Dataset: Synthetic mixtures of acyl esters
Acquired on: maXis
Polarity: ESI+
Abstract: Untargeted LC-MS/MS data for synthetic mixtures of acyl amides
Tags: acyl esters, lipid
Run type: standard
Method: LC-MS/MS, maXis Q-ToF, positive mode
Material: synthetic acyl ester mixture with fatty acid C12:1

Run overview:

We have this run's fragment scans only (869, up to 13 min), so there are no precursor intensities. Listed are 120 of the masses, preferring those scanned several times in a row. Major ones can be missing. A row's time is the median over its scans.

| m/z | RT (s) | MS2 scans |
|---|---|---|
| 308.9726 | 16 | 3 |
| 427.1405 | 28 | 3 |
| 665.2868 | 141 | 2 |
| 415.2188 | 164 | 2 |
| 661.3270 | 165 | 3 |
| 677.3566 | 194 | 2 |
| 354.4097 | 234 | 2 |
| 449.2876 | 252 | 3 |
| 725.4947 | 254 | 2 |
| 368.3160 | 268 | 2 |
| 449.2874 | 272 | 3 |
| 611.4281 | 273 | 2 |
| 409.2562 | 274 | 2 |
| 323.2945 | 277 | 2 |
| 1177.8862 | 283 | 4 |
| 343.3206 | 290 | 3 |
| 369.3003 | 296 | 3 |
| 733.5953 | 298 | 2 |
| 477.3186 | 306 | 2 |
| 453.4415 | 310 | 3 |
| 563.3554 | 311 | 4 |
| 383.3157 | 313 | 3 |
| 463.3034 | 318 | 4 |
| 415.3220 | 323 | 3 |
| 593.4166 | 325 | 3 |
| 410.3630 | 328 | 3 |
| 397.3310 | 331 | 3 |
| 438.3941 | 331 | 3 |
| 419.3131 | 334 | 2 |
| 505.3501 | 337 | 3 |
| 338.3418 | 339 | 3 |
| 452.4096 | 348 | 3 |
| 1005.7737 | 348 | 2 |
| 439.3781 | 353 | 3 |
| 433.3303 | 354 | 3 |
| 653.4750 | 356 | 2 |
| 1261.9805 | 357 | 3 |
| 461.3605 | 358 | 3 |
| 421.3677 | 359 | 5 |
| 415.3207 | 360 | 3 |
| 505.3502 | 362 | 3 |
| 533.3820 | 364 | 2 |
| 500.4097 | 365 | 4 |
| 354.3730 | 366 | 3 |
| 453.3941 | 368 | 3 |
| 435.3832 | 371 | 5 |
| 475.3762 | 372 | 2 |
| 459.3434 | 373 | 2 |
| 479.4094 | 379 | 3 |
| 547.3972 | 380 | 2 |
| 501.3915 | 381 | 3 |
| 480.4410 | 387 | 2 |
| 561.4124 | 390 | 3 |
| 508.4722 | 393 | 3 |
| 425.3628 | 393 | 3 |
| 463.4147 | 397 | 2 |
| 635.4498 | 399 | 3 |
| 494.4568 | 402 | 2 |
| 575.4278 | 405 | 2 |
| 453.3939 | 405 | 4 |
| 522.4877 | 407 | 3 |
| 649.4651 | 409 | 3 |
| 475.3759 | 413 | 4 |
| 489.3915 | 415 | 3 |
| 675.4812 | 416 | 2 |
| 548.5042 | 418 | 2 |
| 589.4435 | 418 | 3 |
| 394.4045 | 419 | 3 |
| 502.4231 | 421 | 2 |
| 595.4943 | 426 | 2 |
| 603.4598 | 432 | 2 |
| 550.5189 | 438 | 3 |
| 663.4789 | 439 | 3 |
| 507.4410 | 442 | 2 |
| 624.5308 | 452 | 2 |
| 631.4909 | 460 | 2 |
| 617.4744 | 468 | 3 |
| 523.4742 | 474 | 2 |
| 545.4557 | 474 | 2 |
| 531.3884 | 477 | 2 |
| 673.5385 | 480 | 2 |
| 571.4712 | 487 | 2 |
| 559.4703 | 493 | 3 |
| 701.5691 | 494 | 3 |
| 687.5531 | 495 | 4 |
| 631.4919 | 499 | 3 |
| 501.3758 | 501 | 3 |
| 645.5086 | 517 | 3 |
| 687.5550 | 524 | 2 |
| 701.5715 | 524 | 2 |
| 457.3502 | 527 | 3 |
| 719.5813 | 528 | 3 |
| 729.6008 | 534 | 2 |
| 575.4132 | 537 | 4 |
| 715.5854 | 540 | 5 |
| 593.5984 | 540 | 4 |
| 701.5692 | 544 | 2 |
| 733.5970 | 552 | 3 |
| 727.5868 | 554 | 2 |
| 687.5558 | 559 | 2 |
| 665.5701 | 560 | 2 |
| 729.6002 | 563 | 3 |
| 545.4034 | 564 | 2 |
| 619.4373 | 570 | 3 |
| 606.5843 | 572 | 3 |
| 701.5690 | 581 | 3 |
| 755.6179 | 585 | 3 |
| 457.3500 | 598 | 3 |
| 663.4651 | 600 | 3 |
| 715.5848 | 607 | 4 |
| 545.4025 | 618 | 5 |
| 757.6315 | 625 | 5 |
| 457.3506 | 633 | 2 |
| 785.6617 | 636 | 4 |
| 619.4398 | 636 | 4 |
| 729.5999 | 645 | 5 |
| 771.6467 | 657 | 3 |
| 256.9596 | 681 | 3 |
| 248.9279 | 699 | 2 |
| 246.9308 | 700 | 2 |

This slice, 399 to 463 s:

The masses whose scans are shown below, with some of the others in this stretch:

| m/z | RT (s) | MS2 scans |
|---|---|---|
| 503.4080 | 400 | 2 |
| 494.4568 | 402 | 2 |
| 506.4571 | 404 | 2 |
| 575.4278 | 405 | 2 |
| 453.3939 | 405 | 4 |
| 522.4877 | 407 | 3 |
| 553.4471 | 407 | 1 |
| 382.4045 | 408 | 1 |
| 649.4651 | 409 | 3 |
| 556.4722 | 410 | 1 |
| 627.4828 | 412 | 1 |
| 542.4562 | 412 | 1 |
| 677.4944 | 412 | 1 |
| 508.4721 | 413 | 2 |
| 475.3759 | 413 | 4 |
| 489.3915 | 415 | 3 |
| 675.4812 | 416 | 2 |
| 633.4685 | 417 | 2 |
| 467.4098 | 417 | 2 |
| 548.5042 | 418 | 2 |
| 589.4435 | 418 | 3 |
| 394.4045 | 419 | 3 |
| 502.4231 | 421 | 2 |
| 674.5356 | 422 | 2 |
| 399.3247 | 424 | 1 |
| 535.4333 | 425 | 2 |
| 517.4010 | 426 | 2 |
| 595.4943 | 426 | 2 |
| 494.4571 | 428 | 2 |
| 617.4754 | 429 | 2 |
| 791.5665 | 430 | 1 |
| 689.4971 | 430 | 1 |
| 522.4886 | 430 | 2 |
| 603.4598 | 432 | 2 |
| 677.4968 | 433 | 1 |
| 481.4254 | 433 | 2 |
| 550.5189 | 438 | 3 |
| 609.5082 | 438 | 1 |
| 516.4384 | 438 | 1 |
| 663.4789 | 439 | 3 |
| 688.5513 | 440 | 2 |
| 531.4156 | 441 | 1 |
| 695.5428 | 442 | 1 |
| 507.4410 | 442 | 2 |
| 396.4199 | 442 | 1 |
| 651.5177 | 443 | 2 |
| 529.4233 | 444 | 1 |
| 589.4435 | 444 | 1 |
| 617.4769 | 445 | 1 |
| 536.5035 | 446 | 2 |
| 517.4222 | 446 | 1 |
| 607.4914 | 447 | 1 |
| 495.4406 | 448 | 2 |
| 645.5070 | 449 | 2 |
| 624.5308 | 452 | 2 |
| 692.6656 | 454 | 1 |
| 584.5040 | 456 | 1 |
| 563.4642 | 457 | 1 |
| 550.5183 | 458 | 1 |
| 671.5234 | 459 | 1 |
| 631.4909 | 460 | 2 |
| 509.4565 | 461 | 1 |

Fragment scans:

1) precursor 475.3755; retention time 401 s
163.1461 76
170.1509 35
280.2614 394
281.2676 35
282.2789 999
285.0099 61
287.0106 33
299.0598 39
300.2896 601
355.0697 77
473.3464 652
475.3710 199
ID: Ion formula C28H52NaO4+; adduct and structure open. This scan alone may not settle the call.

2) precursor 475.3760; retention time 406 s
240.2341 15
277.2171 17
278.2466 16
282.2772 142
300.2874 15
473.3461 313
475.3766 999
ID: Ion formula C28H52NaO4+; adduct and structure open. This scan alone may not settle the call.

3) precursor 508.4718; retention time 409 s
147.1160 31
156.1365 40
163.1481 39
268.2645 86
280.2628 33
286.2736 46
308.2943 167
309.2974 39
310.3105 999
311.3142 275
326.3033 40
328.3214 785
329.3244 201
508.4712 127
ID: Tentative composition C32H62NO3+. This scan alone may not settle the call.

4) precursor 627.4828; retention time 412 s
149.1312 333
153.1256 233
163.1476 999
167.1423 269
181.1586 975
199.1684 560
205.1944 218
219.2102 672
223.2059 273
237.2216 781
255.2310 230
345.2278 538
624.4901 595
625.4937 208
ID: Tentative composition C36H67O8+.
Peaks:
  149.1312 C11H17+
  163.1476 C12H19+
  167.1423 C11H19O+
  181.1586 C12H21O+
  199.1684 C12H23O2+
  205.1944 C15H25+
  219.2102 C16H27+
  255.2310 C16H31O2+

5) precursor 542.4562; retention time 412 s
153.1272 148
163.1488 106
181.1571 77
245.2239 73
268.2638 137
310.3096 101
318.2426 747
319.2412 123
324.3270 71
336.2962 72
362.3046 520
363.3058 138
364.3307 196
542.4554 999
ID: Formula candidates: C35H60NO3+, score 0.63. Top candidate: [M+H]+ of C35H59NO3. Under C35H60NO3+: assigned product ions: 362.3046 C23H40NO2+, 318.2426 C20H32NO2+, 310.3096 C20H40NO+, 181.1571 C12H21O+, 153.1272 C10H17O+. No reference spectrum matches.

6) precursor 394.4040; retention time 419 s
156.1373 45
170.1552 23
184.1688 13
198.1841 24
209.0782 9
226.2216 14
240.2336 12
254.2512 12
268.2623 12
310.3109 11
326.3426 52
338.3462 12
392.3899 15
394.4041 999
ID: Tentative composition C26H52NO+. This scan alone may not settle the call.

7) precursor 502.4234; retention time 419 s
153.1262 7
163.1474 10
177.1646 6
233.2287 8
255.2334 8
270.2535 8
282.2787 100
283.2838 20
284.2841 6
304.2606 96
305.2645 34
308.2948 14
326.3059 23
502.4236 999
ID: Tentative composition C30H57NNaO3+. This ion alone may not settle the call.
Peaks:
  153.1262 C10H17O+
  163.1474 C12H19+
  282.2787 C18H36NO+
  304.2606 C18H35NNaO+ loss of C12H22O2
  308.2948 C20H38NO+ loss of C10H19NaO2
  502.4236 C30H57NNaO3+ (precursor)

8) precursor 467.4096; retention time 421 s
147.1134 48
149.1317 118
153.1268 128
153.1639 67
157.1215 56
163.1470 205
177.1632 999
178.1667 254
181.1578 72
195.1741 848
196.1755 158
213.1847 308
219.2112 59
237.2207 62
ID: [M+H]+ of C29H54O4; a weak lead is 3-[(Z)-hexadec-9-enoyl]oxytridecanoic acid, CCCCCCC=CCCCCCCCC(=O)OC(CCCCCCCCCC)CC(=O)O or something close to it.
Peaks:
  149.1317 C11H17+
  153.1268 C10H17O+
  153.1639 C11H21+
  157.1215 C9H17O2+
  163.1470 C12H19+
  177.1632 C13H21+
  181.1578 C12H21O+
  195.1741 C13H23O+
  213.1847 C13H25O2+
  237.2207 C16H29O+
Candidates for C29H54O4 [M+H]+, with the chance of each:
  28% 3-[(Z)-hexadec-9-enoyl]oxytridecanoic acid, CCCCCCC=CCCCCCCCC(=O)OC(CCCCCCCCCC)CC(=O)O
  21% 3-tridec-12-enoyloxyhexadecanoic acid, C=CCCCCCCCCCCC(=O)OC(CCCCCCCCCCCCC)CC(=O)O
  51% not listed

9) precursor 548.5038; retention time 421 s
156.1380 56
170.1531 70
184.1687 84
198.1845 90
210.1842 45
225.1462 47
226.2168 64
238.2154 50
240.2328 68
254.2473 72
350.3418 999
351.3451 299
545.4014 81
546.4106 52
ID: Formula candidates: C35H66NO3+, score 0.51. Top candidate: [M+H]+ of C35H65NO3. Under C35H66NO3+: peaks explained: 350.3418 C23H44NO+, 254.2473 C16H32NO+, 238.2154 C15H28NO+, 210.1842 C13H24NO+, 198.1845 C12H24NO+, 184.1687 C11H22NO+, 170.1531 C10H20NO+, 156.1380 C9H18NO+. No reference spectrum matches.

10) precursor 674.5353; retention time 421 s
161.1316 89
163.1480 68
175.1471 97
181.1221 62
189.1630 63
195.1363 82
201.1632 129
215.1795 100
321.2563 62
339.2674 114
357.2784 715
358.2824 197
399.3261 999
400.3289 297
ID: Small ions: 163.1480 C12H19+, 161.1316 C12H17+. No confident formula. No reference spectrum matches.

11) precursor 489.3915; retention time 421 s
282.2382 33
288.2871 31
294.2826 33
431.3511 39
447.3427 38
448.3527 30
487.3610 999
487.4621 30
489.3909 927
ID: Elutes with scan 8, and together they fit one molecule, C29H54O4, as [M+H]+ there and [M+Na]+ here. So this ion is probably C29H54NaO4+.

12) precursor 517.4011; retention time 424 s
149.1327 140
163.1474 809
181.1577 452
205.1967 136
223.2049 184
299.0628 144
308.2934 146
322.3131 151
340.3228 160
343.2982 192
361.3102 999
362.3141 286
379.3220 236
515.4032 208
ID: Small ions: 163.1474 C12H19+. Formula candidates: C31H53N2O4+, score 0.10. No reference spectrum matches.

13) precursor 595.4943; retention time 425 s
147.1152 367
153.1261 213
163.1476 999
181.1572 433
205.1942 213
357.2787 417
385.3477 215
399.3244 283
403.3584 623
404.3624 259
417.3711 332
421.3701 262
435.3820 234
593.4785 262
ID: Tentative composition C36H67O6+.

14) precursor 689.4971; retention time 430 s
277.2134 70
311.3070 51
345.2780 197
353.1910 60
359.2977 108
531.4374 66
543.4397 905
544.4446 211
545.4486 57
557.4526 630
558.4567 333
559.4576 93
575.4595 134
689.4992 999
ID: Losses from the precursor: C5H8O4 to 557.4526. No confident formula. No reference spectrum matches.

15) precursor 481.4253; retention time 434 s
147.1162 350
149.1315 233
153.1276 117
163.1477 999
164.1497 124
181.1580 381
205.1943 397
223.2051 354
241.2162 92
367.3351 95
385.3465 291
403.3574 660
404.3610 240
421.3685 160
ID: Ion formula C30H57O4+; adduct and structure open. Likely class: Fatty Acyls.
Peaks:
  147.1162 C11H15+
  149.1315 C11H17+
  153.1276 C10H17O+
  163.1477 C12H19+
  181.1580 C12H21O+
  205.1943 C15H25+
  223.2051 C15H27O+
  241.2162 C15H29O2+
  367.3351 C27H43+
  385.3465 C27H45O+

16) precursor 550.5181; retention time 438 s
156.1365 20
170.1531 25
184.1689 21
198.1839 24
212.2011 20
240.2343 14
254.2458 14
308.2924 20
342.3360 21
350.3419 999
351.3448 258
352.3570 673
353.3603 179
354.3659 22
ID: Formula candidates: C35H68NO3+, score 0.66. Top candidate: [M+H]+ of C35H67NO3. Under C35H68NO3+: assigned ions: 352.3570 C23H46NO+, 350.3419 C23H44NO+. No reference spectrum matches.

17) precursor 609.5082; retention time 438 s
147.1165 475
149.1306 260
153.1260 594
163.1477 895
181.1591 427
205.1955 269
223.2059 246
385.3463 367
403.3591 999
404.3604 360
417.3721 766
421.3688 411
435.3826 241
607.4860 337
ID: Tentative composition C37H69O6+.

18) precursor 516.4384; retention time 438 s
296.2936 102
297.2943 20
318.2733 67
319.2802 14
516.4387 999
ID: C31H59NNaO3+; most likely C31H59NO3 as [M+Na]+. No structure assigned. This ion alone may not settle the call.
Peaks:
  296.2936 C19H38NO+
  516.4387 C31H59NNaO3+ (precursor)

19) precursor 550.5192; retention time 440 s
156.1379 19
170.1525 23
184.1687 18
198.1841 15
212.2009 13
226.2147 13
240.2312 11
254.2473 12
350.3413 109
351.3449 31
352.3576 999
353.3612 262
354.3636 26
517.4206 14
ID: Formula candidates: C35H68NO3+, score 0.78. Top candidate: [M+H]+ of C35H67NO3. Under C35H68NO3+: assigned product ions: 352.3576 C23H46NO+, 350.3413 C23H44NO+. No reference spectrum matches.

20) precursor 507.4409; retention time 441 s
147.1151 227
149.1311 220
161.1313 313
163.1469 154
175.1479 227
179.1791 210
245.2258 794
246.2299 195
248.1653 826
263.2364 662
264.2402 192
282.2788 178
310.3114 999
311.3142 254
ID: Small ions: 163.1469 C12H19+, 161.1313 C12H17+. No confident formula. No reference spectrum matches.

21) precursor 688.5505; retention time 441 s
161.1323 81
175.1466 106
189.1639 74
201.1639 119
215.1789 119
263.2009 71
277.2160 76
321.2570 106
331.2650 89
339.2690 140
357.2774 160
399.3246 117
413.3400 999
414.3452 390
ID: Tentative composition C42H74NO6+.
Peaks:
  161.1323 C12H17+
  175.1466 C13H19+
  189.1639 C14H21+
  201.1639 C15H21+
  215.1789 C16H23+
  277.2160 C18H29O2+
  321.2570 C24H33+
  357.2774 C24H37O2+
  399.3246 C27H43O2+
  413.3400 C28H45O2+

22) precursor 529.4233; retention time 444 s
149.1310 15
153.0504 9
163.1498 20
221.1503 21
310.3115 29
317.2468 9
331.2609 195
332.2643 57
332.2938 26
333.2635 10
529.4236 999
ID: [M+Na]+ of C32H58O4; a weak lead is 7-[(9Z,12Z)-octadeca-9,12-dienoyl]oxytetradecanoic acid, CCCCCC=CCC=CCCCCCCCC(=O)OC(CCCCCCC)CCCCCC(=O)O or something close to it. This ion alone may not settle the call.
Peaks:
  149.1310 C11H17+
  221.1503 C12H22NaO2+
  317.2468 C21H33O2+
  529.4236 C32H58NaO4+ (precursor)

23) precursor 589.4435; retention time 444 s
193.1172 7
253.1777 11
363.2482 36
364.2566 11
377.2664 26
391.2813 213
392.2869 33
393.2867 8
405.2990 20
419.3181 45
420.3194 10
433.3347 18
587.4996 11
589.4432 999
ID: C34H62NaO6+; most likely C34H62O6 as [M+Na]+. No structure assigned. This scan alone may not settle the call.
Peaks:
  363.2482 C20H36NaO4+
  405.2990 C25H41O4+
  589.4432 C34H62NaO6+ (precursor)

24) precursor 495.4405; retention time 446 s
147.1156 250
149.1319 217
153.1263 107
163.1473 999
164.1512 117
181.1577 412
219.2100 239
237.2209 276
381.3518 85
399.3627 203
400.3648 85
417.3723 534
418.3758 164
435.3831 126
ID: Ion formula C31H59O4+; adduct and structure open. Likely class: Fatty Acyls.
Peaks:
  147.1156 C11H15+
  149.1319 C11H17+
  153.1263 C10H17O+
  163.1473 C12H19+
  181.1577 C12H21O+
  219.2100 C16H27+
  237.2209 C16H29O+
  381.3518 C28H45+
  417.3723 C28H49O2+
  435.3831 C28H51O3+ loss of C3H8O

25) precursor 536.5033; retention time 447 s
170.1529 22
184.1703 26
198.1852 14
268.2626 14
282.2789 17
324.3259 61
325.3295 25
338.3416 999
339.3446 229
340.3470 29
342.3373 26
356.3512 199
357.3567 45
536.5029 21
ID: Formula candidates: C34H66NO3+, score 0.76. Top candidate: [M+H]+ of C34H65NO3. Under C34H66NO3+: assigned ions: 356.3512 C22H46NO2+, 338.3416 C22H44NO+, 324.3259 C21H42NO+. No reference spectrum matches.

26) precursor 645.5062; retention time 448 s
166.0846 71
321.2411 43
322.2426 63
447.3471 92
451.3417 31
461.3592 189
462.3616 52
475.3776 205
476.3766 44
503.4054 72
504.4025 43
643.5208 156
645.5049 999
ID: Tentative composition C38H70NaO6+. This scan alone may not settle the call.
Peaks:
  321.2411 C20H33O3+
  447.3471 C28H47O4+
  451.3417 C27H47O5+ loss of C11H23NaO
  475.3776 C30H51O4+
  503.4054 C30H56NaO4+ loss of C8H14O2
  645.5049 C38H70NaO6+ (precursor)
Candidates for C38H70O6 [M+Na]+, with the chance of each:
  15% CCCCCCC(O)CC=CCCCCCCCC(=O)OCCOC(=O)CCCCCCCC=CCC(O)CCCCCC
  85% not listed

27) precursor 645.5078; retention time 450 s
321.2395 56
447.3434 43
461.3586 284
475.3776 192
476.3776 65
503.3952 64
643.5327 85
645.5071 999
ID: Tentative composition C38H70NaO6+. This scan alone may not settle the call.
Peaks:
  321.2395 C18H34NaO3+
  461.3586 C27H50NaO4+ loss of C11H20O2
  475.3776 C30H51O4+
  645.5071 C38H70NaO6+ (precursor)
Candidates for C38H70O6 [M+Na]+, with the chance of each:
  15% CCCCCCC(O)CC=CCCCCCCCC(=O)OCCOC(=O)CCCCCCCC=CCC(O)CCCCCC
  85% not listed

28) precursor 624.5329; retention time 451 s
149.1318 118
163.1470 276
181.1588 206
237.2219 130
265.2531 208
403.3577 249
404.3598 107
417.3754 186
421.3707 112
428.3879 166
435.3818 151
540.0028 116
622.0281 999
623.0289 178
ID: Small ions: 163.1470 C12H19+, 149.1318 C11H17+. No confident formula. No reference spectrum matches.

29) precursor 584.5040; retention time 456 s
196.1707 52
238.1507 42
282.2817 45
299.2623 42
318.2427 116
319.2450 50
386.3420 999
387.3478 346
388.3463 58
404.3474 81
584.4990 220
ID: Formula candidates: C38H66NO3+, score 0.62. Top candidate: [M+H]+ of C38H65NO3. Under C38H66NO3+: fragments: 386.3420 C26H44NO+, 318.2427 C20H32NO2+. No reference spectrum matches.

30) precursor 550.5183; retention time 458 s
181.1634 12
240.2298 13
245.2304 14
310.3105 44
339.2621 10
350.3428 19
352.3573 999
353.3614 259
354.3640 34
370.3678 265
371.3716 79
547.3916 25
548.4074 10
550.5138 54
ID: Formula candidates: C35H68NO3+, score 0.80. Top candidate: [M+H]+ of C35H67NO3. Under C35H68NO3+: fragments: 370.3678 C23H48NO2+, 352.3573 C23H46NO+, 310.3105 C20H40NO+. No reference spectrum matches.

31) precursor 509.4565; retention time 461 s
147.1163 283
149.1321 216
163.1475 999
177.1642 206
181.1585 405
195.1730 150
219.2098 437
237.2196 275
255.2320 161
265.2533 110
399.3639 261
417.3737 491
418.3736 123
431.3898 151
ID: Lipid *OC(CCCCCCCCCCCCCCCCCC)C(=O)O with * = one 12:1 acyl chain (C32H60O4, [M+H]+), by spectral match.
Peaks:
  147.1163 C11H15+
  149.1321 C11H17+
  163.1475 C12H19+
  181.1585 C12H21O+
  195.1730 C13H23O+
  219.2098 C16H27+
  237.2196 C16H29O+
  255.2320 C16H31O2+

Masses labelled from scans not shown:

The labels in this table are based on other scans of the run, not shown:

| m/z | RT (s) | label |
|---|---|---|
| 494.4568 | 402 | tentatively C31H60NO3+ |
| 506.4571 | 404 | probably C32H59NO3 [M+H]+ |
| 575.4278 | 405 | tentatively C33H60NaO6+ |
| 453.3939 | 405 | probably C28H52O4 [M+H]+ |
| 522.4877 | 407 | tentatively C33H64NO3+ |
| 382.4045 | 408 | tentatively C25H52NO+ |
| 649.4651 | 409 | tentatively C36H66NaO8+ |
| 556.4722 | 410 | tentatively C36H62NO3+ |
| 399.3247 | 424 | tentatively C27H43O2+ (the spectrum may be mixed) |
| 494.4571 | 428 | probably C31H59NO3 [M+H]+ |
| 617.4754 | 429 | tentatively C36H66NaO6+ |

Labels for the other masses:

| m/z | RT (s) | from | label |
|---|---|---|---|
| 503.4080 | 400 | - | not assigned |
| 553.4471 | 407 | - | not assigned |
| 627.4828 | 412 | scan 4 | tentatively C36H67O8+ |
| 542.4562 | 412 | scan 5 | not assigned |
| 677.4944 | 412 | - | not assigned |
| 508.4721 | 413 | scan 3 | tentatively C32H62NO3+ |
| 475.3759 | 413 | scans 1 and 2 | probably C28H52NaO4+ |
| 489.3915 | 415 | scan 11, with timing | probably [M+Na]+ of the molecule that gives 467.4098 (tentatively 3-[(Z)-hexadec-9-enoyl]oxytridecanoic acid or an isomer) |
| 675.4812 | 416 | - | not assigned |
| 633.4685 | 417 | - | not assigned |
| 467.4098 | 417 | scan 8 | tentatively 3-[(Z)-hexadec-9-enoyl]oxytridecanoic acid or an isomer, C29H54O4 [M+H]+ |
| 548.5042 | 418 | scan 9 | not assigned |
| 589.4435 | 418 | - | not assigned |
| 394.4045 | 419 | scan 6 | tentatively C26H52NO+ |
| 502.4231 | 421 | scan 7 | tentatively C30H57NNaO3+ |
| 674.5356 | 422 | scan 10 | not assigned |
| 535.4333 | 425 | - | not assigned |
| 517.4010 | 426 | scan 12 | not assigned |
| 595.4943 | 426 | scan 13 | tentatively C36H67O6+ |
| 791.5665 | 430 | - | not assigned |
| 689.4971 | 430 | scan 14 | not assigned |
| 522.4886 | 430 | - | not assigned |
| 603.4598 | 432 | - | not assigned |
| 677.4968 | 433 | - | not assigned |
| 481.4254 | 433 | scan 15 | C30H57O4+ |
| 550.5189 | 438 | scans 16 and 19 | not assigned |
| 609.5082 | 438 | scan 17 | tentatively C37H69O6+ |
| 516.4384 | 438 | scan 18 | probably C31H59NO3 [M+Na]+ |
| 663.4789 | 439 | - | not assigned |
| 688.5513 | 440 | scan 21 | tentatively C42H74NO6+ |
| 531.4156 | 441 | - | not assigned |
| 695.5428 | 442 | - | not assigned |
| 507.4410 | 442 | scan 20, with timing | probably [M+H]+ of the molecule that gives 529.4233 (C32H58O4) |
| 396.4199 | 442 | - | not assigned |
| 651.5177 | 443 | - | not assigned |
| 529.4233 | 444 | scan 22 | tentatively 7-[(9Z,12Z)-octadeca-9,12-dienoyl]oxytetradecanoic acid or an isomer, C32H58O4 [M+Na]+ |
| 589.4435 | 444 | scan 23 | probably C34H62O6 [M+Na]+ |
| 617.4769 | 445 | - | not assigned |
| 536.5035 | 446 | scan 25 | not assigned |
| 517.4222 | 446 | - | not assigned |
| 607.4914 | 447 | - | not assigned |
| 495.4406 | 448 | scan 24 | C31H59O4+ |
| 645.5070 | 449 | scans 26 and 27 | tentatively C38H70NaO6+ |
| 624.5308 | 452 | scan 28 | not assigned |
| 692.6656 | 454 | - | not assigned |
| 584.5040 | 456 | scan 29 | not assigned |
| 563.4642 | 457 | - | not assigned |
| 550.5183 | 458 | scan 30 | not assigned |
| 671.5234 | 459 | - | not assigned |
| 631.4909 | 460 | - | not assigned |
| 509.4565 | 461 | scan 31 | probably C32H60O4 [M+H]+ |

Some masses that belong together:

- At 417 s, 2 masses probably come from one molecule, tentatively 3-[(Z)-hexadec-9-enoyl]oxytridecanoic acid or an isomer (C29H54O4): 467.4098 [M+H]+ and 489.3915 [M+Na]+.
- At 444 s, 2 masses probably come from one molecule, tentatively 7-[(9Z,12Z)-octadeca-9,12-dienoyl]oxytetradecanoic acid or an isomer (C32H58O4): 529.4233 [M+Na]+ and 507.4410 [M+H]+.